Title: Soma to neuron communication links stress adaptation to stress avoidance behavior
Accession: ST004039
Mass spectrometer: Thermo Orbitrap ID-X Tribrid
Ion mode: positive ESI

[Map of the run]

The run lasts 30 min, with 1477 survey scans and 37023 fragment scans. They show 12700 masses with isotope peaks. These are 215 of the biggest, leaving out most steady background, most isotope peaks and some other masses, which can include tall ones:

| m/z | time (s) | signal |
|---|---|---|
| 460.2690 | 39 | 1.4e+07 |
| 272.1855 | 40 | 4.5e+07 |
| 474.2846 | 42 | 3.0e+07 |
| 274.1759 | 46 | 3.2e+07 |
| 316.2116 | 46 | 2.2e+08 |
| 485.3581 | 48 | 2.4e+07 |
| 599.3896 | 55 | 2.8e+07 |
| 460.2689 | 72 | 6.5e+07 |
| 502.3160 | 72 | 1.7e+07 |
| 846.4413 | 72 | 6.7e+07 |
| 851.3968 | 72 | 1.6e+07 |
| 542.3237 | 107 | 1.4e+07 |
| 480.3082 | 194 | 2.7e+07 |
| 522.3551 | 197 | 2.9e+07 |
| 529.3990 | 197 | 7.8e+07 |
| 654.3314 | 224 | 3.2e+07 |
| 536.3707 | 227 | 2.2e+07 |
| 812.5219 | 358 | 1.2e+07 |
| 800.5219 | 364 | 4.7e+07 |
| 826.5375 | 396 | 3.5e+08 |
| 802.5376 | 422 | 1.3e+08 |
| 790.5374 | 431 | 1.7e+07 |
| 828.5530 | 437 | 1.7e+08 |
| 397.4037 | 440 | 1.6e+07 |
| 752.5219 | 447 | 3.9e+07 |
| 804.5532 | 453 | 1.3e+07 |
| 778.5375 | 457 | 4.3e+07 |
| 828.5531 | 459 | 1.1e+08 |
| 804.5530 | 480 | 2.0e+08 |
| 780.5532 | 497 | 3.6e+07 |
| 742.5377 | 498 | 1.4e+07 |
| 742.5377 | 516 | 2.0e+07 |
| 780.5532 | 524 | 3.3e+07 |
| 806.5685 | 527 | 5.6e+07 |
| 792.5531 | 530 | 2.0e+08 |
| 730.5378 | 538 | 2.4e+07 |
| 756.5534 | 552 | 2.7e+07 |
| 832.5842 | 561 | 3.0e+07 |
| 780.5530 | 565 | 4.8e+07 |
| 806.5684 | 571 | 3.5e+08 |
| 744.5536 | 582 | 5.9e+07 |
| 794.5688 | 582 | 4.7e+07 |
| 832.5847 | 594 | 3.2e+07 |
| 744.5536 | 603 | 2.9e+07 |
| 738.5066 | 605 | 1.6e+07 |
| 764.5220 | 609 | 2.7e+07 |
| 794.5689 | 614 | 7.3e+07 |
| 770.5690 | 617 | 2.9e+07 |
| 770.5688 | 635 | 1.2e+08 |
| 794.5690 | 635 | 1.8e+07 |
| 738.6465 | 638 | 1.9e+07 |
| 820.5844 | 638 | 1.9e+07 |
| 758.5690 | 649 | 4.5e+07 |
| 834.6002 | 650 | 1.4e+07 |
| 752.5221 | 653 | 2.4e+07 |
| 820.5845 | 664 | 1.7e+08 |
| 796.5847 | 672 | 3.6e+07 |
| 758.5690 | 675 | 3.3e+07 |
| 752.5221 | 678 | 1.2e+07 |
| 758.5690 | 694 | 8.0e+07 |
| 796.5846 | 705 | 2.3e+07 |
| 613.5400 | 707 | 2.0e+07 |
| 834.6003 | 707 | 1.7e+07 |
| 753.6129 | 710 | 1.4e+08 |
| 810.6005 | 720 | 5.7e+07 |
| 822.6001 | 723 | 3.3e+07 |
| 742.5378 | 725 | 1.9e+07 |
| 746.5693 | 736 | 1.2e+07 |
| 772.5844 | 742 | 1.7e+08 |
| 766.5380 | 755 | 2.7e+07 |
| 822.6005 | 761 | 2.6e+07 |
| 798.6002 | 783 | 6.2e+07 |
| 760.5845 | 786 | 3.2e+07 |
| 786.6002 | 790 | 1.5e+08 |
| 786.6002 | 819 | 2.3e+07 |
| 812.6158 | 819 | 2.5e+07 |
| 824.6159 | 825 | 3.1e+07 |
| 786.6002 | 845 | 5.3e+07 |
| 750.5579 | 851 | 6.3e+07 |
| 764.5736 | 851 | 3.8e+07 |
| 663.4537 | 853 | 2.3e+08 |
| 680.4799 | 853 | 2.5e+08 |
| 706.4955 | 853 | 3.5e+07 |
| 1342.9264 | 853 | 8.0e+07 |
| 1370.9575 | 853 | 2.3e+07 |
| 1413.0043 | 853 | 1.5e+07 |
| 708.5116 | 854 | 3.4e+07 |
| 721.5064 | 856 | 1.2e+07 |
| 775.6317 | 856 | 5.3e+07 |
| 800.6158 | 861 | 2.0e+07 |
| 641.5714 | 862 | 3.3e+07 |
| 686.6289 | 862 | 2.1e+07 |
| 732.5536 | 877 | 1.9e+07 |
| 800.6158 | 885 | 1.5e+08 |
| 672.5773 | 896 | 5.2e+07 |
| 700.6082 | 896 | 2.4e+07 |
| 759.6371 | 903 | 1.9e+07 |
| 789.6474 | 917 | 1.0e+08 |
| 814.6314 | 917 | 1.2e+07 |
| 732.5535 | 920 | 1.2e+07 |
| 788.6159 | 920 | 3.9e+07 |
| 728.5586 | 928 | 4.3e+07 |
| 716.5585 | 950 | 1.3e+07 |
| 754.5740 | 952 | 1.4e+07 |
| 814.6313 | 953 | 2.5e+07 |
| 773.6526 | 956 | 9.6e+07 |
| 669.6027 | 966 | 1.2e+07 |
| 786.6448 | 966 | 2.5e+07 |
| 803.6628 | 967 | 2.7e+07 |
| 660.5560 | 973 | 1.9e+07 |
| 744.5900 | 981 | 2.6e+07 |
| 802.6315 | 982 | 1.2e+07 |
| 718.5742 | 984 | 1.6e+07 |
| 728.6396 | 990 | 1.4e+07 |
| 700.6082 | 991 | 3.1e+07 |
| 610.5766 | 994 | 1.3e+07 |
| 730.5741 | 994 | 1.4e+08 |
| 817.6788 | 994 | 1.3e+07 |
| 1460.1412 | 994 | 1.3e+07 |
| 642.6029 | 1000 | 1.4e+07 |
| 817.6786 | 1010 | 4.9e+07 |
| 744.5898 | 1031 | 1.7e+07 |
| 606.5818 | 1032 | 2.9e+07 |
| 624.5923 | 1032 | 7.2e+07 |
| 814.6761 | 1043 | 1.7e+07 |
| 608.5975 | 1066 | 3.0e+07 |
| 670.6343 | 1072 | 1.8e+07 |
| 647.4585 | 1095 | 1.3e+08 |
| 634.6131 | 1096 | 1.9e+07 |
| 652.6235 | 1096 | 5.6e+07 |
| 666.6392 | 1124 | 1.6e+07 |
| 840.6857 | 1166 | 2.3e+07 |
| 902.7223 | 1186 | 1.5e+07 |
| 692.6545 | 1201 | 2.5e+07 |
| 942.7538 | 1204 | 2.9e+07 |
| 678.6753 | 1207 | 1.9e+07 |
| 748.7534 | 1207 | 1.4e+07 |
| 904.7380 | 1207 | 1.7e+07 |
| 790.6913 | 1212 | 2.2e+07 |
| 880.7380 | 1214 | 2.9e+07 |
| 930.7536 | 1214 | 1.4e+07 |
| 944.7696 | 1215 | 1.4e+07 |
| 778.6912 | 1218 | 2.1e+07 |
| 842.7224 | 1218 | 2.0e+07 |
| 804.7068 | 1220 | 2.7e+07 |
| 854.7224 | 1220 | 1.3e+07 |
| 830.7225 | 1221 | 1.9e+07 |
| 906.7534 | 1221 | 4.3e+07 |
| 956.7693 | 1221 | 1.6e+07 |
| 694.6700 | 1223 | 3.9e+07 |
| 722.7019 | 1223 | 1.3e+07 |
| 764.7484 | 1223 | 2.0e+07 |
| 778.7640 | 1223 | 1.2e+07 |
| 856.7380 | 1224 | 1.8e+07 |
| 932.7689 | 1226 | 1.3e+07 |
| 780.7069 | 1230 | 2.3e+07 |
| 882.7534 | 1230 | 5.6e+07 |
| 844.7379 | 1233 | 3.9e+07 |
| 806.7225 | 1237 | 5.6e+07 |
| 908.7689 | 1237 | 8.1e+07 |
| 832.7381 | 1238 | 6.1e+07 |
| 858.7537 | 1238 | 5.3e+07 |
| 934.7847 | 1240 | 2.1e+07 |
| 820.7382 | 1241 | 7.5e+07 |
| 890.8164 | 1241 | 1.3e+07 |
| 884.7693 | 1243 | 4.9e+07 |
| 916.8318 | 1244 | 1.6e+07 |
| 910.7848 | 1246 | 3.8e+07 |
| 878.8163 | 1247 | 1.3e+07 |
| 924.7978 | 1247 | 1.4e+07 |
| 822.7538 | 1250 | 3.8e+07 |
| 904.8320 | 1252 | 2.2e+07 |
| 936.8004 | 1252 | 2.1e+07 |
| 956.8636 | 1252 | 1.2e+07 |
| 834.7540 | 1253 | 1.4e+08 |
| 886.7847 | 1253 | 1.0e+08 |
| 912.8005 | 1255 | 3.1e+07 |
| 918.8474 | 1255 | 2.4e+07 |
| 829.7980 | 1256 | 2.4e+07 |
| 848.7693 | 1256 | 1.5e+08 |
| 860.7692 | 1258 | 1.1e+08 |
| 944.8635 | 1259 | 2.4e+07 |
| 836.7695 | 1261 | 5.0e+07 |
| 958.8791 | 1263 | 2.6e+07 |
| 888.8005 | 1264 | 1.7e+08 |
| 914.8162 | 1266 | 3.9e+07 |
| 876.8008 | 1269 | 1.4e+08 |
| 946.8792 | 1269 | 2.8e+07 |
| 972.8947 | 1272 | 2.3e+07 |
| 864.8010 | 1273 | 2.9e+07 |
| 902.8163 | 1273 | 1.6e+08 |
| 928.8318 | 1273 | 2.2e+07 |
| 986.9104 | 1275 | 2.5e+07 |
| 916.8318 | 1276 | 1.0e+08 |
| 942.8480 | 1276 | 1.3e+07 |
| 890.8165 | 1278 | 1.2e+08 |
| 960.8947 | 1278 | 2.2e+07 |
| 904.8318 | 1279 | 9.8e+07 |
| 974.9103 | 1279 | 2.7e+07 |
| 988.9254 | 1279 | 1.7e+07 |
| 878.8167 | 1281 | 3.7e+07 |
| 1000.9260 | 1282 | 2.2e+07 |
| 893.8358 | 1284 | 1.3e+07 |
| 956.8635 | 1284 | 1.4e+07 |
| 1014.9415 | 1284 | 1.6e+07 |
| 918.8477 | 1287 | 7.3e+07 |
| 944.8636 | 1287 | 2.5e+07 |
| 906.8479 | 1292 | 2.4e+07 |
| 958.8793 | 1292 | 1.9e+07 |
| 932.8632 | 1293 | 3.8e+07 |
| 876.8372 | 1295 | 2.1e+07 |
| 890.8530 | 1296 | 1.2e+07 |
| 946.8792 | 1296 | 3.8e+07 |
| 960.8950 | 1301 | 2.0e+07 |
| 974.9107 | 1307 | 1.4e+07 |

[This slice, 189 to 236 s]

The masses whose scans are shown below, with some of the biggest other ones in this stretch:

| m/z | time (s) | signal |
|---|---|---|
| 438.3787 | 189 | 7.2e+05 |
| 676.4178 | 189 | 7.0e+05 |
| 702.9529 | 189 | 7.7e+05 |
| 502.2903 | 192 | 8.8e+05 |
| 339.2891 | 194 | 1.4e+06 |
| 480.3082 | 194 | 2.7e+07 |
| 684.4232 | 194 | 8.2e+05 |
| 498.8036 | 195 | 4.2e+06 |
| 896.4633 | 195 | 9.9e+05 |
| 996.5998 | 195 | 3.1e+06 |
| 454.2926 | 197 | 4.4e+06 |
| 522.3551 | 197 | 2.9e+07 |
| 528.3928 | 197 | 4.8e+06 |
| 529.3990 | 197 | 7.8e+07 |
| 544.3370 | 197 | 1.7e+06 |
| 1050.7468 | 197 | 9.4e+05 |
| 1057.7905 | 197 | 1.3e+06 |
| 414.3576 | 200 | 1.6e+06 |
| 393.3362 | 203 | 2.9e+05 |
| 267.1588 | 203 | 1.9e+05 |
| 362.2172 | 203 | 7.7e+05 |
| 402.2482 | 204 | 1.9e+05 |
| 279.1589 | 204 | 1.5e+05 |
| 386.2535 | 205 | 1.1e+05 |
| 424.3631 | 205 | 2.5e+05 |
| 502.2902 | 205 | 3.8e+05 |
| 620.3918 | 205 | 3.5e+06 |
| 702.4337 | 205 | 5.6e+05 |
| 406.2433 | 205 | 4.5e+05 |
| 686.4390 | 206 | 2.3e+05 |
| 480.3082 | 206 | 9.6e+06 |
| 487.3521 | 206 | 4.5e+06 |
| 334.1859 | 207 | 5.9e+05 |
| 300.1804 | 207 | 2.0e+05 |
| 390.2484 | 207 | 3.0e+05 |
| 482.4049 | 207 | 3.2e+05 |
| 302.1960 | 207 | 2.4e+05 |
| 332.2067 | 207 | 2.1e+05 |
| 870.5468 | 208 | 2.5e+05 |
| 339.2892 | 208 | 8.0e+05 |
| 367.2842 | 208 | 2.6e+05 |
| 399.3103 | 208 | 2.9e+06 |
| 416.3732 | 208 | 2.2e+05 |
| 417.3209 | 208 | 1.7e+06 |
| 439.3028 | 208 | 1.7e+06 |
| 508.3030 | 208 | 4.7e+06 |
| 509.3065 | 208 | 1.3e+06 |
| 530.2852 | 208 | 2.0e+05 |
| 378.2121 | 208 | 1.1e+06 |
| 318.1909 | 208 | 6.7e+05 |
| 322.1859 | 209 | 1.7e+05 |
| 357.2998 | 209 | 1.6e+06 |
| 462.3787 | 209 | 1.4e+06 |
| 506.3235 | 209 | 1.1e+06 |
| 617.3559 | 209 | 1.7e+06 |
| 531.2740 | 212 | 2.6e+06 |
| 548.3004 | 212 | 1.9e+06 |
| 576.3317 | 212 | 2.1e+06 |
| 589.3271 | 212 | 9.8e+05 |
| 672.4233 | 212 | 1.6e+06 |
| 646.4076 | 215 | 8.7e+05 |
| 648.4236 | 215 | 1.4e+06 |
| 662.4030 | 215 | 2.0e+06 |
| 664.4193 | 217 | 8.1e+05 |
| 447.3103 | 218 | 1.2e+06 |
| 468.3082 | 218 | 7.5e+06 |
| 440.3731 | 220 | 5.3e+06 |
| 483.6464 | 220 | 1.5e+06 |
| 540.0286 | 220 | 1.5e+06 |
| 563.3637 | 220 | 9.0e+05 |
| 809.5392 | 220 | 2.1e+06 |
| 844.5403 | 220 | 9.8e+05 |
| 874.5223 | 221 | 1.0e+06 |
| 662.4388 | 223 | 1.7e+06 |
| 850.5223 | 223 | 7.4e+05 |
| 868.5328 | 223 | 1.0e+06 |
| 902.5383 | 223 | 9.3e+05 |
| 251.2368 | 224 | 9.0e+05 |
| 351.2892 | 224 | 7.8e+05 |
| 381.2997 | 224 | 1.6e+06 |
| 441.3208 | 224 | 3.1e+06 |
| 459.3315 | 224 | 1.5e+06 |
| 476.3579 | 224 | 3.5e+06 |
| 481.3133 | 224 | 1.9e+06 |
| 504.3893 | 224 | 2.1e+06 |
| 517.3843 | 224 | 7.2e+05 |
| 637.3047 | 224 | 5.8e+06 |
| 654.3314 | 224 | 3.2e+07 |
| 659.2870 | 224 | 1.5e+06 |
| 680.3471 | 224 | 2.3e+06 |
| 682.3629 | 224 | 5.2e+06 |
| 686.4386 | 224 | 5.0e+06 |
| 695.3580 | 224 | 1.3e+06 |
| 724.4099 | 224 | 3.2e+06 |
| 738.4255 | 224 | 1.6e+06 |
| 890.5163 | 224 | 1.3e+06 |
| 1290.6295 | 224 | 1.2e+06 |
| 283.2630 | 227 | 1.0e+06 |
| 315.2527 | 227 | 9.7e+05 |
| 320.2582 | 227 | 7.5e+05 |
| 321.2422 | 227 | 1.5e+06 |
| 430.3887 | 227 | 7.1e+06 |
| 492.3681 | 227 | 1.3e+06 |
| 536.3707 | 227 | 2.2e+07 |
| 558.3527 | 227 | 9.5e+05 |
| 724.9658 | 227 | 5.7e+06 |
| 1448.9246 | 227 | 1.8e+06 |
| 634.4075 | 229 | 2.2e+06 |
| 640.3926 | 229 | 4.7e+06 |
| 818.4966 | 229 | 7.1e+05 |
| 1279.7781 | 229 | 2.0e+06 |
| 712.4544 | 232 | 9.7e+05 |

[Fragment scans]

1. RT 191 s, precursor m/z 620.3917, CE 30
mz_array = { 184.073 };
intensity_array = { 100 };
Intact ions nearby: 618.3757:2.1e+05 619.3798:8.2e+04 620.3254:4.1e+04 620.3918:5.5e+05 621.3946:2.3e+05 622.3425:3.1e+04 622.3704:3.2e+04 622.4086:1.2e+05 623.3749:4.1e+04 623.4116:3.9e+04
Ion formula C31H59NO9P+; adduct and structure open.

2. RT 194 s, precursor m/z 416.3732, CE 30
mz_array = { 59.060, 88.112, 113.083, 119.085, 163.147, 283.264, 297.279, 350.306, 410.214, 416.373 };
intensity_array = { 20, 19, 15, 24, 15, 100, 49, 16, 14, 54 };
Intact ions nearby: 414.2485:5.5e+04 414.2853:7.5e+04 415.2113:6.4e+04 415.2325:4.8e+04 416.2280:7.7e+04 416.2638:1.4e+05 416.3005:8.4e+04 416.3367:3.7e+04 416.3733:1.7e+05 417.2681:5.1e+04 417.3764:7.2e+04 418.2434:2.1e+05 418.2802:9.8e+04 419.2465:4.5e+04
Assigned product ions: 297.279 C19H37O2+, 163.147 C12H19+, 119.085 C9H11+, 88.112 C5H14N+. Best ion formula, uncertain: C24H50NO4+. The spectrum may be mixed.

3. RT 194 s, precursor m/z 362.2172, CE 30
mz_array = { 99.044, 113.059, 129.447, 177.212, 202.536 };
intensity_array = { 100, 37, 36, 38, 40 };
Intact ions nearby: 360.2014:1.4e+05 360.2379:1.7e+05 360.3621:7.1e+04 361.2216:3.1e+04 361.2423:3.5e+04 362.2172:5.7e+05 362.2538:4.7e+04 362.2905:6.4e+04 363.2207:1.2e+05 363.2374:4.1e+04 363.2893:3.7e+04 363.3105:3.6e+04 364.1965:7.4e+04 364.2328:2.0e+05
Fragment formulas: 113.059 C6H9O2+, 99.044 C5H7O2+. Best ion formula, uncertain: C17H32NO7+.
Ranked candidates for C17H28O7 [M+NH4]+:
- [6-oxo-6-(2-prop-2-enoyloxyethoxy)hexyl] 6-hydroxyhexanoate, C=CC(=O)OCCOC(=O)CCCCCOC(=O)CCCCCO (9%)
- C=CC(=O)OCCOCC(C)OCC(C)OCCOC(=O)C(=C)C (3%)
- something else (88%)

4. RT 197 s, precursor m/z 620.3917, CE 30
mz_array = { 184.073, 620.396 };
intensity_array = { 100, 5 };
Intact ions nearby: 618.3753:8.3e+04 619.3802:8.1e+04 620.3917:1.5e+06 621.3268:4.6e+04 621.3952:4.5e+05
Ion formula C31H59NO9P+; adduct and structure open.

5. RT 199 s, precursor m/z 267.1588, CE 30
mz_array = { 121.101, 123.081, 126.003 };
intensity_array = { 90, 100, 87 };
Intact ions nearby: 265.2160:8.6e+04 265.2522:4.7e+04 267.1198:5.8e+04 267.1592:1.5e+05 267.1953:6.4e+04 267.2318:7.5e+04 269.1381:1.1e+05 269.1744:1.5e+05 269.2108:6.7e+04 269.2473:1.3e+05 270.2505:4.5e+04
Peaks explained: 123.081 C8H11O+, 121.101 C9H13+. Ion formula C15H23O4+; adduct and structure open.

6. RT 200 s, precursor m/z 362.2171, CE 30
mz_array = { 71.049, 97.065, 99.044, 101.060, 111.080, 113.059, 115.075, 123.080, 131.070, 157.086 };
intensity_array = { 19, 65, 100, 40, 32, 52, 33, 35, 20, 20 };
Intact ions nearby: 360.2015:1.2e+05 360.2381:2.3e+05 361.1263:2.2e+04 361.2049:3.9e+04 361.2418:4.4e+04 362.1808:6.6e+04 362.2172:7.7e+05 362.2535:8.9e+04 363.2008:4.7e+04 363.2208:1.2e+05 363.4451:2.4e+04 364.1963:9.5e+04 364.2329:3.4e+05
Ion formula C17H32NO7+; adduct and structure open.

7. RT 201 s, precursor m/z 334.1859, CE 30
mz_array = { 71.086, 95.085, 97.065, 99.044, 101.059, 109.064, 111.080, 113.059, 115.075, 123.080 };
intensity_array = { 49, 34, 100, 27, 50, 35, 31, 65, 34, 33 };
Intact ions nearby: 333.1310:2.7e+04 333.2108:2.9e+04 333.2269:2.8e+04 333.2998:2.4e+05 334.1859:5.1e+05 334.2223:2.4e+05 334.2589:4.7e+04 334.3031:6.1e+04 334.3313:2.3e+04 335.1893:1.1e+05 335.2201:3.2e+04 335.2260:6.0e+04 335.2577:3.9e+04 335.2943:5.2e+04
Peaks explained: 115.075 C6H11O2+, 113.059 C6H9O2+, 109.064 C7H9O+, 101.059 C5H9O2+, 97.065 C6H9O+, 71.086 C5H11+. Ion formula C15H28NO7+; adduct and structure open.

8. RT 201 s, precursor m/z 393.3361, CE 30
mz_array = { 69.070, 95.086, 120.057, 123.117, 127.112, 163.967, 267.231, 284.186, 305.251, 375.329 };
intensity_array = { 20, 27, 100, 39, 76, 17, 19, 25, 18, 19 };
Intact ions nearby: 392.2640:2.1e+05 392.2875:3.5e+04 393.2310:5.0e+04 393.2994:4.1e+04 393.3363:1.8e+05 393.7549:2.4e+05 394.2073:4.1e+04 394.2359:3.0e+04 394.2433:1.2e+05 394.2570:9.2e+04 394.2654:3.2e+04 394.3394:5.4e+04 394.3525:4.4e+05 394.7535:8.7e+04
Best ion formula, uncertain: C25H45O3+. This scan alone may not settle the call. The spectrum may be mixed.

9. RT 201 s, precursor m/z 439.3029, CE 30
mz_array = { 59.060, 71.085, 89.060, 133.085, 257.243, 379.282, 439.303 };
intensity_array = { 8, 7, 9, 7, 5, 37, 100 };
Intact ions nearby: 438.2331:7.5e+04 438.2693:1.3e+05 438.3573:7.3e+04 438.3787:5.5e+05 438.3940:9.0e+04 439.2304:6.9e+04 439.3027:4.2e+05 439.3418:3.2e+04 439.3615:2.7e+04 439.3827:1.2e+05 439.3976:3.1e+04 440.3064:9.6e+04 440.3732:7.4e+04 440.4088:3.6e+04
C23H44NaO6+; most likely C23H44O6 as [M+Na]+. No structure assigned.

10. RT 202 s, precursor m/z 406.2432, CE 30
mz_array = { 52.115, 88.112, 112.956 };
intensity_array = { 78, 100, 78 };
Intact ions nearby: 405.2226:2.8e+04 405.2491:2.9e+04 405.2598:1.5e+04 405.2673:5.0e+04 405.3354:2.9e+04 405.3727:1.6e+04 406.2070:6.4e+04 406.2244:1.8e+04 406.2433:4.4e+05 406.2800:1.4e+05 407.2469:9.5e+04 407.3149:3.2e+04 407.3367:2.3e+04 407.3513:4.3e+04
Best ion formula, uncertain: C19H36NO8+. This scan alone may not settle the call. Much of the strong signal is not assigned to this ion.

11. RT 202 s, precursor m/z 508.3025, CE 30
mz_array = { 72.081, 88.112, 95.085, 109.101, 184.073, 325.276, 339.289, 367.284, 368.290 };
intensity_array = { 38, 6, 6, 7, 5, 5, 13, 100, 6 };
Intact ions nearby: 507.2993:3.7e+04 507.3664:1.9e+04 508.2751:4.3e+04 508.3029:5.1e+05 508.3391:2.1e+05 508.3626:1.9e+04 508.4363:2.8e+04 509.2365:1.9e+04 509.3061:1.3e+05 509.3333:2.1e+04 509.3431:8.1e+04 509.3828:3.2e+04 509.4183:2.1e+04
Ion formula C24H47NO8P+; adduct and structure open.

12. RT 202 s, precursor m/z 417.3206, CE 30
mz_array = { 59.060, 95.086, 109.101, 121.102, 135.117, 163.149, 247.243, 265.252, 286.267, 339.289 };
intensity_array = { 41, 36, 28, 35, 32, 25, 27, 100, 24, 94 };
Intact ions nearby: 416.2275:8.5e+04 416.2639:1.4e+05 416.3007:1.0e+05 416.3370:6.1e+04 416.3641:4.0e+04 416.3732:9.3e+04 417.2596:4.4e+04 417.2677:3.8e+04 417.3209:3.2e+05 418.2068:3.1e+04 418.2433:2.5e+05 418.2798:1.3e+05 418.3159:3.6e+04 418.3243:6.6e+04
Comes out with scan 9, and together they fit one molecule, C23H44O6, as [M+Na]+ there and [M+H]+ here. That would make the ion C23H45O6+.
Ranked candidates for C23H44O6 [M+H]+:
- CC(=O)OC(CCCCCCCCCCCCC(C)C)CC(=O)OC(CO)CO (6%)
- 2,3-dihydroxypropyl 12-acetyloxyoctadecanoate, CCCCCCC(CCCCCCCCCCC(=O)OCC(O)CO)OC(C)=O (3%)
- 2-O-[(3r)-3-(acetyloxy)octadecanoyl]-glycerol, CCCCCCCCCCCCCCCC(CC(=O)OC(CO)CO)OC(C)=O (3%)
- something else (88%)

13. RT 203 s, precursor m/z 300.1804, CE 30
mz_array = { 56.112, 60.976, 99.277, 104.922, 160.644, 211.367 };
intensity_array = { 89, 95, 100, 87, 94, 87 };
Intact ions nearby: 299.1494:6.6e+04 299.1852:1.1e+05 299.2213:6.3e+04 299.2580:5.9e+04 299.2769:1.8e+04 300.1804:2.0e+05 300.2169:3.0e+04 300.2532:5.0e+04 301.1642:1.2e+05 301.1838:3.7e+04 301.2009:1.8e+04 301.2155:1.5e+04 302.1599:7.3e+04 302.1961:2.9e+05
Best ion formula, uncertain: C15H26NO5+. This scan alone may not settle the call. Much of the strong signal is not assigned to this ion.

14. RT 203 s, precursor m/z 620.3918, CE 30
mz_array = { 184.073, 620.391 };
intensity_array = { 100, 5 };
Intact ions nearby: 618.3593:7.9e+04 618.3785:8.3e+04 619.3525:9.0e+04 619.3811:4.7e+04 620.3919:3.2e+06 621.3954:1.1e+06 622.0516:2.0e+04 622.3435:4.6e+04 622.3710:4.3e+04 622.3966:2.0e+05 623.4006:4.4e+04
Ion formula C31H59NO9P+; adduct and structure open. Class: Glycerophospholipids.

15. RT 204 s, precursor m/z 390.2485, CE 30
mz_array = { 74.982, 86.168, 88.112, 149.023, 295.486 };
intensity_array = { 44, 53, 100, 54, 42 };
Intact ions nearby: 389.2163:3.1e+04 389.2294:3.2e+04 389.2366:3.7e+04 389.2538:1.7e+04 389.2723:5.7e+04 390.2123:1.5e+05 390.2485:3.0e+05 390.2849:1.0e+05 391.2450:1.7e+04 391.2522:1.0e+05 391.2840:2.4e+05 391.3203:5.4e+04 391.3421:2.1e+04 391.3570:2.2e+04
Best ion formula, uncertain: C19H36NO7+. This scan alone may not settle the call.

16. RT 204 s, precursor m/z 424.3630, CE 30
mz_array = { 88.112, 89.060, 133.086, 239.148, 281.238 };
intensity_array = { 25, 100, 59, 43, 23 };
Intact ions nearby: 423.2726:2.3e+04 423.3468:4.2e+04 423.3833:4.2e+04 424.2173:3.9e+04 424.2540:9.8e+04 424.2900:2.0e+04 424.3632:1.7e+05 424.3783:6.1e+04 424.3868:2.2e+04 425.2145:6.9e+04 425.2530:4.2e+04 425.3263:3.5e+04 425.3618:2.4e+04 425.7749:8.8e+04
Ion formula C22H50NO6+; adduct and structure open.

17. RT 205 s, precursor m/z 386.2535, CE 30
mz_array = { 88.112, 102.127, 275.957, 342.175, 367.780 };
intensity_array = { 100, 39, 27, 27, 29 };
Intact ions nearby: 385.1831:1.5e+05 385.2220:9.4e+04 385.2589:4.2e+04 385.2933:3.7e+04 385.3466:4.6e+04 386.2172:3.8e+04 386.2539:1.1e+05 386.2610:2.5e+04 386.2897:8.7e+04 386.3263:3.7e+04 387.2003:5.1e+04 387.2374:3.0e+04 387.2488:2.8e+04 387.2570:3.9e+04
Best ion formula, uncertain: C20H36NO6+. The spectrum may be mixed.

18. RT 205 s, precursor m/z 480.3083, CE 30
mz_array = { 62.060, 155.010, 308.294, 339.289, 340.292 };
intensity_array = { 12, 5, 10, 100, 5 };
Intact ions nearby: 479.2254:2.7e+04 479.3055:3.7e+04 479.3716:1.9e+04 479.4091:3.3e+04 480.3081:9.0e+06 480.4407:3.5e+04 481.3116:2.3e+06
Assigned ions: 339.289 C21H39O3+, 308.294 C20H38NO+, 155.010 C3H8O5P+, 62.060 C2H8NO+. Fragments are those of a lysophosphatidylethanolamine. Mass fits LPE 18:1, C23H46NO7P, as [M+H]+.

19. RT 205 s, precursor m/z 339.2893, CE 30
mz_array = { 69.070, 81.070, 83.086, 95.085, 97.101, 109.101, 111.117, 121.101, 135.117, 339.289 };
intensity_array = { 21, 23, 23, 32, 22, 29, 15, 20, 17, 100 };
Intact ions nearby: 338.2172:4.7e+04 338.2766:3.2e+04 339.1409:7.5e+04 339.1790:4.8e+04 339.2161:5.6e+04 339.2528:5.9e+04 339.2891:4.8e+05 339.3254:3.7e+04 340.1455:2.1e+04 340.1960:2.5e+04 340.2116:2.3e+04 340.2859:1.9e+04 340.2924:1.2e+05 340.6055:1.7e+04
Ion formula C21H39O3+; adduct and structure open. Possibly formed in the source.

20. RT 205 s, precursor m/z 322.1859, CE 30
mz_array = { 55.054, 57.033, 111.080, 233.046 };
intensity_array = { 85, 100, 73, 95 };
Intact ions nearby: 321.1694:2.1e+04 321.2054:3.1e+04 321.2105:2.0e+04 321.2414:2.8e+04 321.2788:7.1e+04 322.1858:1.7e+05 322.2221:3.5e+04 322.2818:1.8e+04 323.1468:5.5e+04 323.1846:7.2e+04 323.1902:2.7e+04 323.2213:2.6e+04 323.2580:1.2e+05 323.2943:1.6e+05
Ion formula C14H28NO7+; adduct and structure open. This scan alone may not settle the call.

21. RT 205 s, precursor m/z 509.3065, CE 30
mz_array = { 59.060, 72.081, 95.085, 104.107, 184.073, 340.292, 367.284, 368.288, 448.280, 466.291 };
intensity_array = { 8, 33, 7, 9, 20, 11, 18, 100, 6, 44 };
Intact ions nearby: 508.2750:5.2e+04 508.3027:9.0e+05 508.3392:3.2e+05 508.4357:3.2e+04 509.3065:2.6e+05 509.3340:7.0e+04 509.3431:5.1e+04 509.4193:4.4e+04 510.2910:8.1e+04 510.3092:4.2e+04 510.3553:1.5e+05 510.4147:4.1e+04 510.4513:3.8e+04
Ion formula C24H47NO8P+; adduct and structure open. Class: Glycerophospholipids. The selected precursor is its M+1 isotope peak.

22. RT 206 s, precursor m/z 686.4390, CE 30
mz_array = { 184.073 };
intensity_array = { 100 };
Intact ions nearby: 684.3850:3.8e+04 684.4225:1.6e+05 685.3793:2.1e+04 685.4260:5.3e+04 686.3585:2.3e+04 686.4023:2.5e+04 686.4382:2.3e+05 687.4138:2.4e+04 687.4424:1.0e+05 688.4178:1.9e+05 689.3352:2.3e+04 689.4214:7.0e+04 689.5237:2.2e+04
Best ion formula, uncertain: C36H65NO9P+.

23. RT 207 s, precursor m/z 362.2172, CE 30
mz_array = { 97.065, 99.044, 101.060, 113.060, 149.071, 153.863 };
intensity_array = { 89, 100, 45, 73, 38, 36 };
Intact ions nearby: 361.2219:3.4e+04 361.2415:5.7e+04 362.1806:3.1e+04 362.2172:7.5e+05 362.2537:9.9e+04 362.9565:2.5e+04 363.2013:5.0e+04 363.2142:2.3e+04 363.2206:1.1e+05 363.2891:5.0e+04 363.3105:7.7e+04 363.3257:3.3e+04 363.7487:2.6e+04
Assigned product ions: 113.060 C6H9O2+, 101.060 C5H9O2+, 99.044 C5H7O2+, 97.065 C6H9O+. C17H32NO7+; most likely C17H28O7 as [M+NH4]+. No structure assigned.
Ranked candidates for C17H28O7 [M+NH4]+:
- [6-oxo-6-(2-prop-2-enoyloxyethoxy)hexyl] 6-hydroxyhexanoate, C=CC(=O)OCCOC(=O)CCCCCOC(=O)CCCCCO (11%)
- C=CC(=O)OCCCOC(C1COC(C)(C)O1)C1COC(C)(C)O1 (4%)
- something else (85%)

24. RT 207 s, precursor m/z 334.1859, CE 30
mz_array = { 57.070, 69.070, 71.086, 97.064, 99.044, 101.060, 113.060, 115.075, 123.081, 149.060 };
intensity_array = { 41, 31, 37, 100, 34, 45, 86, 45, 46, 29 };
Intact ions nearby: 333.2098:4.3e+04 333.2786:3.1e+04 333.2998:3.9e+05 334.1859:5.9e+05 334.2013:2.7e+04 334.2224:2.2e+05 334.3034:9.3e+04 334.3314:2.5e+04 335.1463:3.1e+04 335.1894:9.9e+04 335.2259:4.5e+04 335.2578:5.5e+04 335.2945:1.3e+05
Ion formula C15H28NO7+; adduct and structure open.

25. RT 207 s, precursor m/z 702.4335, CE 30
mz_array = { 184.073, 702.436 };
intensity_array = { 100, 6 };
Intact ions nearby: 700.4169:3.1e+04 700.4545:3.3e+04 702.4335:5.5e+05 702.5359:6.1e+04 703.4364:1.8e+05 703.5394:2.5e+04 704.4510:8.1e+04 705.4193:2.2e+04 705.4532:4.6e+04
A weak lead: PS 30:3, C36H64NO10P, [M+H]+.

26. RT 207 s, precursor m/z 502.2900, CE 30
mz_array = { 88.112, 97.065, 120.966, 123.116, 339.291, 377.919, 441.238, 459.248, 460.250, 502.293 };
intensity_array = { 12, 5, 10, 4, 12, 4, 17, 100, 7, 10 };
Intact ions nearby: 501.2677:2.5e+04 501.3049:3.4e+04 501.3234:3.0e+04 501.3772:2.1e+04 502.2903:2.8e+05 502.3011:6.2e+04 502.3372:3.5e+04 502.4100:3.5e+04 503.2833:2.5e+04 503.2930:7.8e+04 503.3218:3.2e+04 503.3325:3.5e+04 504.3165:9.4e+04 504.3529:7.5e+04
Appears at about the same time as scan 18, and the two masses fit one molecule, C23H46NO7P, as [M+H]+ there and [M+Na]+ here. So this ion is probably C23H46NNaO7P+.

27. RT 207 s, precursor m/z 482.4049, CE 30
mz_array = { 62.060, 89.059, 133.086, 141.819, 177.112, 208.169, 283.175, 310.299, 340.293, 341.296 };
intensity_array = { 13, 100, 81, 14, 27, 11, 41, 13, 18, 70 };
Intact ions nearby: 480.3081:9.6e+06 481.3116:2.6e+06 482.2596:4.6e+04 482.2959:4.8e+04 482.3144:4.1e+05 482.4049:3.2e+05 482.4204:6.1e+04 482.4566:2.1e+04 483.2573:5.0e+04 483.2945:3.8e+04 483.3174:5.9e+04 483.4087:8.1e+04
[M+NH4]+ of C25H52O7; a weak lead is CCCCCCCCCCCCCOCCOCCOCCOCCOCCOCCO or something close to it. The spectrum may be mixed.
Ranked candidates for C25H52O7 [M+NH4]+:
- CCCCCCCCCCCCCOCCOCCOCCOCCOCCOCCO (30%)
- CCCCCCCCCCCC(C)OCCOCCOCCOCCOCCOCCO (in silico) (7%)
- something else (63%)

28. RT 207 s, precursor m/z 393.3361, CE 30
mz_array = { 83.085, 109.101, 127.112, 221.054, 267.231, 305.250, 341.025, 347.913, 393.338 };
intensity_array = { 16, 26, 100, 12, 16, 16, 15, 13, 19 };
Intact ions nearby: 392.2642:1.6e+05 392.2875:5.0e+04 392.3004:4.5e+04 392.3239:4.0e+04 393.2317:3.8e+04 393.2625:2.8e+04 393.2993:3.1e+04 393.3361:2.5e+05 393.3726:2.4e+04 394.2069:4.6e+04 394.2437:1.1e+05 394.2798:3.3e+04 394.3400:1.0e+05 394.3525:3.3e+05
Peaks explained: 267.231 C17H31O2+, 127.112 C8H15O+, 109.101 C8H13+, 83.085 C6H11+. Best ion formula, uncertain: C25H45O3+.

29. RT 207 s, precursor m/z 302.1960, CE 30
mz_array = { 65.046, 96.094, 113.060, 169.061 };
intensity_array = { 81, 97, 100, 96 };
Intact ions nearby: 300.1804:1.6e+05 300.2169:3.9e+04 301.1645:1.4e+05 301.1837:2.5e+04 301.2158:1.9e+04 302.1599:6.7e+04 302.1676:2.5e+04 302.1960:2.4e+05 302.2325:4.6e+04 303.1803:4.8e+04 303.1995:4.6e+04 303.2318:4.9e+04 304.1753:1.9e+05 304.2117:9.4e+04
Best ion formula, uncertain: C15H28NO5+.

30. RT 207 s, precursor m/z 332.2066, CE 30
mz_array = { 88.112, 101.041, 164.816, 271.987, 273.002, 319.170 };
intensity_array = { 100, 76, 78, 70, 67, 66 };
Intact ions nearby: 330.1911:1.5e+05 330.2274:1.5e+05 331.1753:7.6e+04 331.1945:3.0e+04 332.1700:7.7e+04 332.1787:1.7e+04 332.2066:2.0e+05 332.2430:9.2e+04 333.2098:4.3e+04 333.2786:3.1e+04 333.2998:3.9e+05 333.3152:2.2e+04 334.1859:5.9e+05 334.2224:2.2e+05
Best ion formula, uncertain: C16H30NO6+. This scan alone may not settle the call. Much of the strong signal is not assigned to this ion.

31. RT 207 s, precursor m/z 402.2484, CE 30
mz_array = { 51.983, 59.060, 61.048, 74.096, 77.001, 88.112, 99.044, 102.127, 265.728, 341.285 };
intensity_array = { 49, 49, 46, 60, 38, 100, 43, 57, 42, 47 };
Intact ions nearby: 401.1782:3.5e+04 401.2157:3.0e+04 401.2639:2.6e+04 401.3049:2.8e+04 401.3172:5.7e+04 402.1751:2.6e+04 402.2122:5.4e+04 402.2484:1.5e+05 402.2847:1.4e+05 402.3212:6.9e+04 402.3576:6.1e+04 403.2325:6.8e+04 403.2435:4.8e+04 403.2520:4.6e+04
Best ion formula, uncertain: C20H36NO7+. This scan alone may not settle the call. The spectrum may be mixed.

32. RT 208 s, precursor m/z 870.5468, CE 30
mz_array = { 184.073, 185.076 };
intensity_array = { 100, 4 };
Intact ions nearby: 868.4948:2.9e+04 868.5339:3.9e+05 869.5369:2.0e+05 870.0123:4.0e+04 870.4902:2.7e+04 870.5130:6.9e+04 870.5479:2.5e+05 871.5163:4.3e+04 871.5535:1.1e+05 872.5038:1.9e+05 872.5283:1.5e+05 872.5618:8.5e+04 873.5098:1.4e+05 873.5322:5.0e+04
Best ion formula, uncertain: C46H81NO12P+.
Ranked candidates for C46H81NO12P [M+H]+:
- CCCCCC(O)C=CC1C(=O)CC(O)C1CCCCCCC(=O)OCC(COP(=O)(O)OCC[N+](C)(C)C)OC(=O)CCCCCCCCc1oc(CCC)c(C)c1C (6%)
- CCCCCC(O)C=CC1C(=O)CC(O)C1CCCCCCC(=O)OC(COC(=O)CCCCCCCCc1oc(CCC)c(C)c1C)COP(=O)(O)OCC[N+](C)(C)C (6%)
- something else (88%)

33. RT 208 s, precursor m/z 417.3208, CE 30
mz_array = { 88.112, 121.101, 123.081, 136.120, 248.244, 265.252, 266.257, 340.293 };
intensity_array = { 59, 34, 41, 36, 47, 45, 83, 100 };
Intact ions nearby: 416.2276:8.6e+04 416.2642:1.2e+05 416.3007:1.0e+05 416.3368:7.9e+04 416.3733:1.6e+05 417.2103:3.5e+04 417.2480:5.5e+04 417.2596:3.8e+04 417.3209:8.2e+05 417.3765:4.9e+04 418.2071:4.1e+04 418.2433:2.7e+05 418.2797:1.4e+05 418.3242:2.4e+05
Elutes with scan 9, and together they fit one molecule, C23H44O6, as [M+Na]+ there and [M+H]+ here. So this ion is probably C23H45O6+.

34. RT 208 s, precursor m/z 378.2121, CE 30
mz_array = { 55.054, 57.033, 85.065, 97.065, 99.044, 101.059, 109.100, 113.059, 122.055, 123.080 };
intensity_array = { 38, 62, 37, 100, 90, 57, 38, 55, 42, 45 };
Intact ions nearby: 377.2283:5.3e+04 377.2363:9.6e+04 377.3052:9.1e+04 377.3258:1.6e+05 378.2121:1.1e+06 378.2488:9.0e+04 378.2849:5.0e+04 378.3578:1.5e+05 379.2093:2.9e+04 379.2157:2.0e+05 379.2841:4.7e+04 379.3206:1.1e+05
Fragments: 99.044 C5H7O2+, 97.065 C6H9O+. C17H32NO8+; most likely C17H28O8 as [M+NH4]+. No structure assigned.
Ranked candidates for C17H28O8 [M+NH4]+:
- C(OCC(COCC1CO1)(COCC1CO1)COCC1CO1)C1CO1 (28%)
- CCC(=O)OCC(COC(=O)CC)(COC(=O)CC)COC(=O)CC (5%)
- something else (67%)

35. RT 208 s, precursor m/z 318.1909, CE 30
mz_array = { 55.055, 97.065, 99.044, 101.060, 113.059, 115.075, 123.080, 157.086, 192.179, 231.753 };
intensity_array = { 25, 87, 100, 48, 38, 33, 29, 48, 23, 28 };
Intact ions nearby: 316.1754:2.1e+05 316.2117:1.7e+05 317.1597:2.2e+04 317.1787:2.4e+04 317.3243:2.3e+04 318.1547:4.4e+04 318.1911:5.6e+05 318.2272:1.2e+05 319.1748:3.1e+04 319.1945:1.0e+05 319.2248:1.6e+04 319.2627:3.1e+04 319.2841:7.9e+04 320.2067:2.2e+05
Best ion formula, uncertain: C15H28NO6+.

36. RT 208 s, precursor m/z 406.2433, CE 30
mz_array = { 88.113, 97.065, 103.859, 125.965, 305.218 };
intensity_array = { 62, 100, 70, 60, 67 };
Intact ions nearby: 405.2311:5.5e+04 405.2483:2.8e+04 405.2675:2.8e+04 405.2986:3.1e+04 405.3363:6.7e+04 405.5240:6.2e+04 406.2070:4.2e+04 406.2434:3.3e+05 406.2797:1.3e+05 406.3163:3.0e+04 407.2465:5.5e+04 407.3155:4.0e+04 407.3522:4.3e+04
Best ion formula, uncertain: C19H36NO8+. Another ion of the same compound would help confirm this.

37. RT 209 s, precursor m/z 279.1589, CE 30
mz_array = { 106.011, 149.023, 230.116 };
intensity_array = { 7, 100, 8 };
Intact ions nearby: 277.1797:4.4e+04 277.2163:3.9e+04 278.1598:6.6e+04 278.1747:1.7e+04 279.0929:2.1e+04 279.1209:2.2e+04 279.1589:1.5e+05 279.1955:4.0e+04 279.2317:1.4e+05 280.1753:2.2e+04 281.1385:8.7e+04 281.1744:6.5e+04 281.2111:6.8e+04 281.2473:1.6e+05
C16H23O4+; most likely C16H22O4 as [M+H]+. No structure assigned. The spectrum may be mixed.
Ranked candidates for C16H22O4 [M+H]+:
- Diisobutyl phthalate, CC(C)COC(=O)c1ccccc1C(=O)OCC(C)C (26%)
- Dibutyl phthalate, CCCCOC(=O)c1ccccc1C(=O)OCCCC (6%)
- Octyl hydrogen phthalate, CCCCCCCCOC(=O)c1ccccc1C(=O)O (5%)
- something else (63%)

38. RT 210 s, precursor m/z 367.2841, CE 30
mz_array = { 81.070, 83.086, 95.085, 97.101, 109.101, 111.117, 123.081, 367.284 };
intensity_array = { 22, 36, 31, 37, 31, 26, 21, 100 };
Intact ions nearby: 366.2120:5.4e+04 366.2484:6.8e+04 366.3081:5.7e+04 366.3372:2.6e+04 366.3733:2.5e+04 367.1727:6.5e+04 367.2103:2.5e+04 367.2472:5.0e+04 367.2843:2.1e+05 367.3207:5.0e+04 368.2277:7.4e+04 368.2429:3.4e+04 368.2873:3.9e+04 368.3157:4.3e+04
Peaks explained: 109.101 C8H13+, 97.101 C7H13+, 95.085 C7H11+, 83.086 C6H11+. Ion formula C22H39O4+; adduct and structure open.

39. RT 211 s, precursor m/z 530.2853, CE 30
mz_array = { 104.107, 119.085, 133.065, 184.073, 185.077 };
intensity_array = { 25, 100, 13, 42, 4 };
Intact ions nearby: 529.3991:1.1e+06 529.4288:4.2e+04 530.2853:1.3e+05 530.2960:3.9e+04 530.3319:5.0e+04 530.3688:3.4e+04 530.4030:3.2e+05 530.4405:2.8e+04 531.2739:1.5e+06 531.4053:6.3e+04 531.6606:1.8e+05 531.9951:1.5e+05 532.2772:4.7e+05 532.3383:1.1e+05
Lipid PE 19:1 (C24H46NO8P, [M+Na]+); chains and positions are not fixed. Another ion of the same compound would help confirm this.

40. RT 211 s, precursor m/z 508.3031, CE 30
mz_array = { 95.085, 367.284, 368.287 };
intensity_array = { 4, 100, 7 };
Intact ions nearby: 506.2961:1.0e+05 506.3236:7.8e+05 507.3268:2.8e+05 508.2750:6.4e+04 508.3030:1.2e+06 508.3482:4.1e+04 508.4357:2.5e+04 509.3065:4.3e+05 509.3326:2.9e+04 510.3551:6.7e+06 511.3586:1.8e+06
Elutes with scan 39, and together they fit one molecule, C24H46NO8P, as [M+Na]+ there and [M+H]+ here. That would make the ion C24H47NO8P+.

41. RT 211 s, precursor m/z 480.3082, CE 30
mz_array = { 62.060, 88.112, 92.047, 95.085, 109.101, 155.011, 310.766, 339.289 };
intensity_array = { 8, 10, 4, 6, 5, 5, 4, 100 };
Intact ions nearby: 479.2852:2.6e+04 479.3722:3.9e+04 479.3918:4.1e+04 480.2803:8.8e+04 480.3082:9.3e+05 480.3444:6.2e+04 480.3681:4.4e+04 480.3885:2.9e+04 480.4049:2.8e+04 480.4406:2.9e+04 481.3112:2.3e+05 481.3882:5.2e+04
Fragments: 339.289 C21H39O3+, 88.112 C5H14N+, 62.060 C2H8NO+. Lipid: LPE 18:1 (C23H46NO7P, [M+H]+).

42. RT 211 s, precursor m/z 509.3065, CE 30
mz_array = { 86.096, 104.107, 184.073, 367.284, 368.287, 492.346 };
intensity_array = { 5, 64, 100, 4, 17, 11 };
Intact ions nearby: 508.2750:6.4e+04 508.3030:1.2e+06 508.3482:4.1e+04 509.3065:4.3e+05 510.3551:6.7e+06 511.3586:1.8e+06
Ion formula C24H47NO8P+; adduct and structure open. The selected precursor is its M+1 isotope peak.

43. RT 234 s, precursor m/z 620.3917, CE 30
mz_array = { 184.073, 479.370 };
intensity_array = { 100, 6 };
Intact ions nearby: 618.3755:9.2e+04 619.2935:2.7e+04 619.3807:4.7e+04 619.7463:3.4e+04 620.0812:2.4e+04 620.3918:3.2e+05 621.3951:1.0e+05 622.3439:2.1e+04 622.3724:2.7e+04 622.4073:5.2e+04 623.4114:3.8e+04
Ion formula C31H59NO9P+; adduct and structure open.

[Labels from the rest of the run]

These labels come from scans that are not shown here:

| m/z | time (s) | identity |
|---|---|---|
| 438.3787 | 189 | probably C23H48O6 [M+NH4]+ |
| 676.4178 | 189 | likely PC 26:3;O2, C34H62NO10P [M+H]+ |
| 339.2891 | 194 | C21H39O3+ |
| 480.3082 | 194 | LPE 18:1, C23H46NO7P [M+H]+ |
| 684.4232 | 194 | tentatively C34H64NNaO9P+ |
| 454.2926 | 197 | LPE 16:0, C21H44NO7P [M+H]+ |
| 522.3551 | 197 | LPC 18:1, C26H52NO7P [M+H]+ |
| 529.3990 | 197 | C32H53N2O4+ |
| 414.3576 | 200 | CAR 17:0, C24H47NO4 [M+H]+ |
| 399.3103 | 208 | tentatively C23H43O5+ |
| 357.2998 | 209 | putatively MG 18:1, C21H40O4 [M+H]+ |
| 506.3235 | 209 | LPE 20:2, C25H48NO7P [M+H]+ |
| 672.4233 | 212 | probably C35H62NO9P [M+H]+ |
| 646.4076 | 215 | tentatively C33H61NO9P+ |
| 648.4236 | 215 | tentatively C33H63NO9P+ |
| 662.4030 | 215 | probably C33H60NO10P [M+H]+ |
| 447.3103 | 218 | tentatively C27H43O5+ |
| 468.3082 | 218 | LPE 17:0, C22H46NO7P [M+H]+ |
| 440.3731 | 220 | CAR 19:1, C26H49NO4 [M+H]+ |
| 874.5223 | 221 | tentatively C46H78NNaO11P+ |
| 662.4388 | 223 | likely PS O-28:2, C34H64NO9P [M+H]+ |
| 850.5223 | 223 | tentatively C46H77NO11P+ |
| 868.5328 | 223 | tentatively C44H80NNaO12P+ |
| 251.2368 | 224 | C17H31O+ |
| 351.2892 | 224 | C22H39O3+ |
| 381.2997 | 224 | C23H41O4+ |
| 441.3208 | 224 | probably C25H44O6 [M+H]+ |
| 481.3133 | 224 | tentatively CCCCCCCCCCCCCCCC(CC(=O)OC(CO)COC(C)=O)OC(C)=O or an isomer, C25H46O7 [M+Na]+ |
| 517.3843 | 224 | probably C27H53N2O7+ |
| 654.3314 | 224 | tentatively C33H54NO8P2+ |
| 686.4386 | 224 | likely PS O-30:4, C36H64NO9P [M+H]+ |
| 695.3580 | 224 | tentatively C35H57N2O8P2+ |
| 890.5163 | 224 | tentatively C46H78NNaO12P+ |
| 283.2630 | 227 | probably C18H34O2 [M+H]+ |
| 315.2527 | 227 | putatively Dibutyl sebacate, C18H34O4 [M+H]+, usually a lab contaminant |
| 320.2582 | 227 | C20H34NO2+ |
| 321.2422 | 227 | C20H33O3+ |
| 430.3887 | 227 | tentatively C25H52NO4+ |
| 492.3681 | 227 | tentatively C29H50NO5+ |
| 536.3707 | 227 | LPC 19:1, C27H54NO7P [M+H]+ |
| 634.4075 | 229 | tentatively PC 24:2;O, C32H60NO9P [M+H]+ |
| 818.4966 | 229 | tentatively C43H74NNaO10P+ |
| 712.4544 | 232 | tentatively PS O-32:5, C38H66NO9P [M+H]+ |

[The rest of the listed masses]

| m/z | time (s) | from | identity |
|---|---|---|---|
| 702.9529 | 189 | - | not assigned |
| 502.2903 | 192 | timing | probably [M+Na]+ of the molecule that gives 480.3082 (LPE 18:1) |
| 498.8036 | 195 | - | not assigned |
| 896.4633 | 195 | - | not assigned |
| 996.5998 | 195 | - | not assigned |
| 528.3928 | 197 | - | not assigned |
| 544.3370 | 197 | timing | probably [M+Na]+ of the molecule that gives 522.3551 (LPC 18:1) |
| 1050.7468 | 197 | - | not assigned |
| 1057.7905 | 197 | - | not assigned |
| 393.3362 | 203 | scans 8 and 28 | tentatively C25H45O3+ (the spectrum may be mixed) |
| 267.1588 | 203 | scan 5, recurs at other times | C15H23O4+ (perhaps background, or a peak's tail) |
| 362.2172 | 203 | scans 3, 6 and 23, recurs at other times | probably C17H28O7 [M+NH4]+ (perhaps background, or a peak's tail) |
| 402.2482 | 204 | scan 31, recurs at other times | tentatively C20H36NO7+ (the spectrum may be mixed) (perhaps background, or a peak's tail) |
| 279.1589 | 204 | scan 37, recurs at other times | probably C16H22O4 [M+H]+ (the spectrum may be mixed) (perhaps background, or a peak's tail) |
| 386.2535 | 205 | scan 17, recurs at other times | tentatively C20H36NO6+ (the spectrum may be mixed) (perhaps background, or a peak's tail) |
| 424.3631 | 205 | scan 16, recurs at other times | C22H50NO6+ (perhaps background, or a peak's tail) |
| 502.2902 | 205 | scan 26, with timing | probably [M+Na]+ of the molecule that gives 480.3082 (LPE 18:1) |
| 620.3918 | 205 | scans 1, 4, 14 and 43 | C31H59NO9P+ |
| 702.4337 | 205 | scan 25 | tentatively PS 30:3, C36H64NO10P [M+H]+ |
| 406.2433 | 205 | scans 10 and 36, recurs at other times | tentatively C19H36NO8+ (the spectrum may be mixed) (perhaps background, or a peak's tail) |
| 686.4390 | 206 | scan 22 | tentatively C36H65NO9P+ |
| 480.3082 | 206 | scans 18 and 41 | LPE 18:1, C23H46NO7P [M+H]+ |
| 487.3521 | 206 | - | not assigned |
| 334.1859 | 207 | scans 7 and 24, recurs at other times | C15H28NO7+ (perhaps background, or a peak's tail) |
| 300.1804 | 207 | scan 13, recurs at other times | tentatively C15H26NO5+ (the spectrum may be mixed) (perhaps background, or a peak's tail) |
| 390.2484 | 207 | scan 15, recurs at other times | tentatively C19H36NO7+ (perhaps background, or a peak's tail) |
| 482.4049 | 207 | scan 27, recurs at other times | tentatively CCCCCCCCCCCCCOCCOCCOCCOCCOCCOCCO or an isomer, C25H52O7 [M+NH4]+ (the spectrum may be mixed), usually a lab contaminant (perhaps background, or a peak's tail) |
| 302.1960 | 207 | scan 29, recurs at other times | tentatively C15H28NO5+ (perhaps background, or a peak's tail) |
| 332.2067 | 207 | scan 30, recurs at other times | tentatively C16H30NO6+ (the spectrum may be mixed) (perhaps background, or a peak's tail) |
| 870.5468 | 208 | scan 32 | tentatively C46H81NO12P+ |
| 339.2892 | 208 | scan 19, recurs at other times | C21H39O3+ (perhaps background, or a peak's tail) |
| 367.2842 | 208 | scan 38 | C22H39O4+ |
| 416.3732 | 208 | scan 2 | tentatively C24H50NO4+ (the spectrum may be mixed) |
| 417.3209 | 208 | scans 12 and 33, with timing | probably [M+H]+ of the molecule that gives 439.3028 (C23H44O6) |
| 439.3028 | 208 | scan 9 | probably C23H44O6 [M+Na]+ |
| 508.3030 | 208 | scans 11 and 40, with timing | probably [M+H]+ of the molecule that gives 530.2852 (likely PE 19:1) |
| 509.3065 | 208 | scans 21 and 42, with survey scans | probably an isotope peak of 508.3030 |
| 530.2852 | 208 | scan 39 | likely PE 19:1, C24H46NO8P [M+Na]+ |
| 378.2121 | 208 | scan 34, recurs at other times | probably C17H28O8 [M+NH4]+ (perhaps background, or a peak's tail) |
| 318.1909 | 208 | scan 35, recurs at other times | tentatively C15H28NO6+ (perhaps background, or a peak's tail) |
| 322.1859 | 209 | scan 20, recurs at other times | probably C14H28NO7+ (perhaps background, or a peak's tail) |
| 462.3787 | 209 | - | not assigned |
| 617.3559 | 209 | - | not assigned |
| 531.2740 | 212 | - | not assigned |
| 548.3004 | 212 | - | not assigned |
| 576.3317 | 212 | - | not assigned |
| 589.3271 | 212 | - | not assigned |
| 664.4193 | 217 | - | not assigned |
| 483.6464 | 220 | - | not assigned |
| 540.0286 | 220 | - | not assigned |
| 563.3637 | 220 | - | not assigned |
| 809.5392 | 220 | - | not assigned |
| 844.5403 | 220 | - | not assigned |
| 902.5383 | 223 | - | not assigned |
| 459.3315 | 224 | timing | probably [M+H]+ of the molecule that gives 481.3133 (C25H46O7) |
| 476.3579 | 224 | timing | probably [M+NH4]+ of the molecule that gives 481.3133 (C25H46O7) |
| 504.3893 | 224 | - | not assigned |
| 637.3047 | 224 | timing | probably [M+H]+ of the molecule that gives 654.3314 (tentatively C33H50O8P2) |
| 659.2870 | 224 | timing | probably [M+Na]+ of the molecule that gives 654.3314 (tentatively C33H50O8P2) |
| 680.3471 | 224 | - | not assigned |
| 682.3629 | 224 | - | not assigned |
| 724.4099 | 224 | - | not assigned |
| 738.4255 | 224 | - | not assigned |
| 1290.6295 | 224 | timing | probably [2M+NH4]+ of the molecule that gives 654.3314 (tentatively C33H50O8P2) |
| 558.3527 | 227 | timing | probably [M+Na]+ of the molecule that gives 536.3707 (LPC 19:1) |
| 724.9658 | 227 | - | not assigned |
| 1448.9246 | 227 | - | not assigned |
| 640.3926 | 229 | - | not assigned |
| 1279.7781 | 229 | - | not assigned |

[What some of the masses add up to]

- At 194 s, 2 masses probably come from one molecule, LPE 18:1 (C23H46NO7P): 480.3082 [M+H]+ and 502.2903 [M+Na]+.
- At 197 s, 2 masses probably come from one molecule, LPC 18:1 (C26H52NO7P): 522.3551 [M+H]+ and 544.3370 [M+Na]+.
- At 206 s, 2 masses probably come from one molecule, LPE 18:1 (C23H46NO7P): 480.3082 [M+H]+ and 502.2902 [M+Na]+.
- At 208 s, 2 masses probably come from one molecule, likely PE 19:1 (C24H46NO8P): 530.2852 [M+Na]+ and 508.3030 [M+H]+.
- At 208 s, 2 masses probably come from one molecule, C23H44O6: 439.3028 [M+Na]+ and 417.3209 [M+H]+.
- At 224 s, 3 masses probably come from one molecule, tentatively CCCCCCCCCCCCCCCC(CC(=O)OC(CO)COC(C)=O)OC(C)=O or an isomer (C25H46O7): 481.3133 [M+Na]+, 459.3315 [M+H]+ and 476.3579 [M+NH4]+.
- At 224 s, 4 masses probably come from one molecule, C33H50O8P2: 654.3314 [M+NH4]+, 637.3047 [M+H]+, 659.2870 [M+Na]+ and 1290.6295 [2M+NH4]+.
- At 227 s, 2 masses probably come from one molecule, LPC 19:1 (C27H54NO7P): 536.3707 [M+H]+ and 558.3527 [M+Na]+.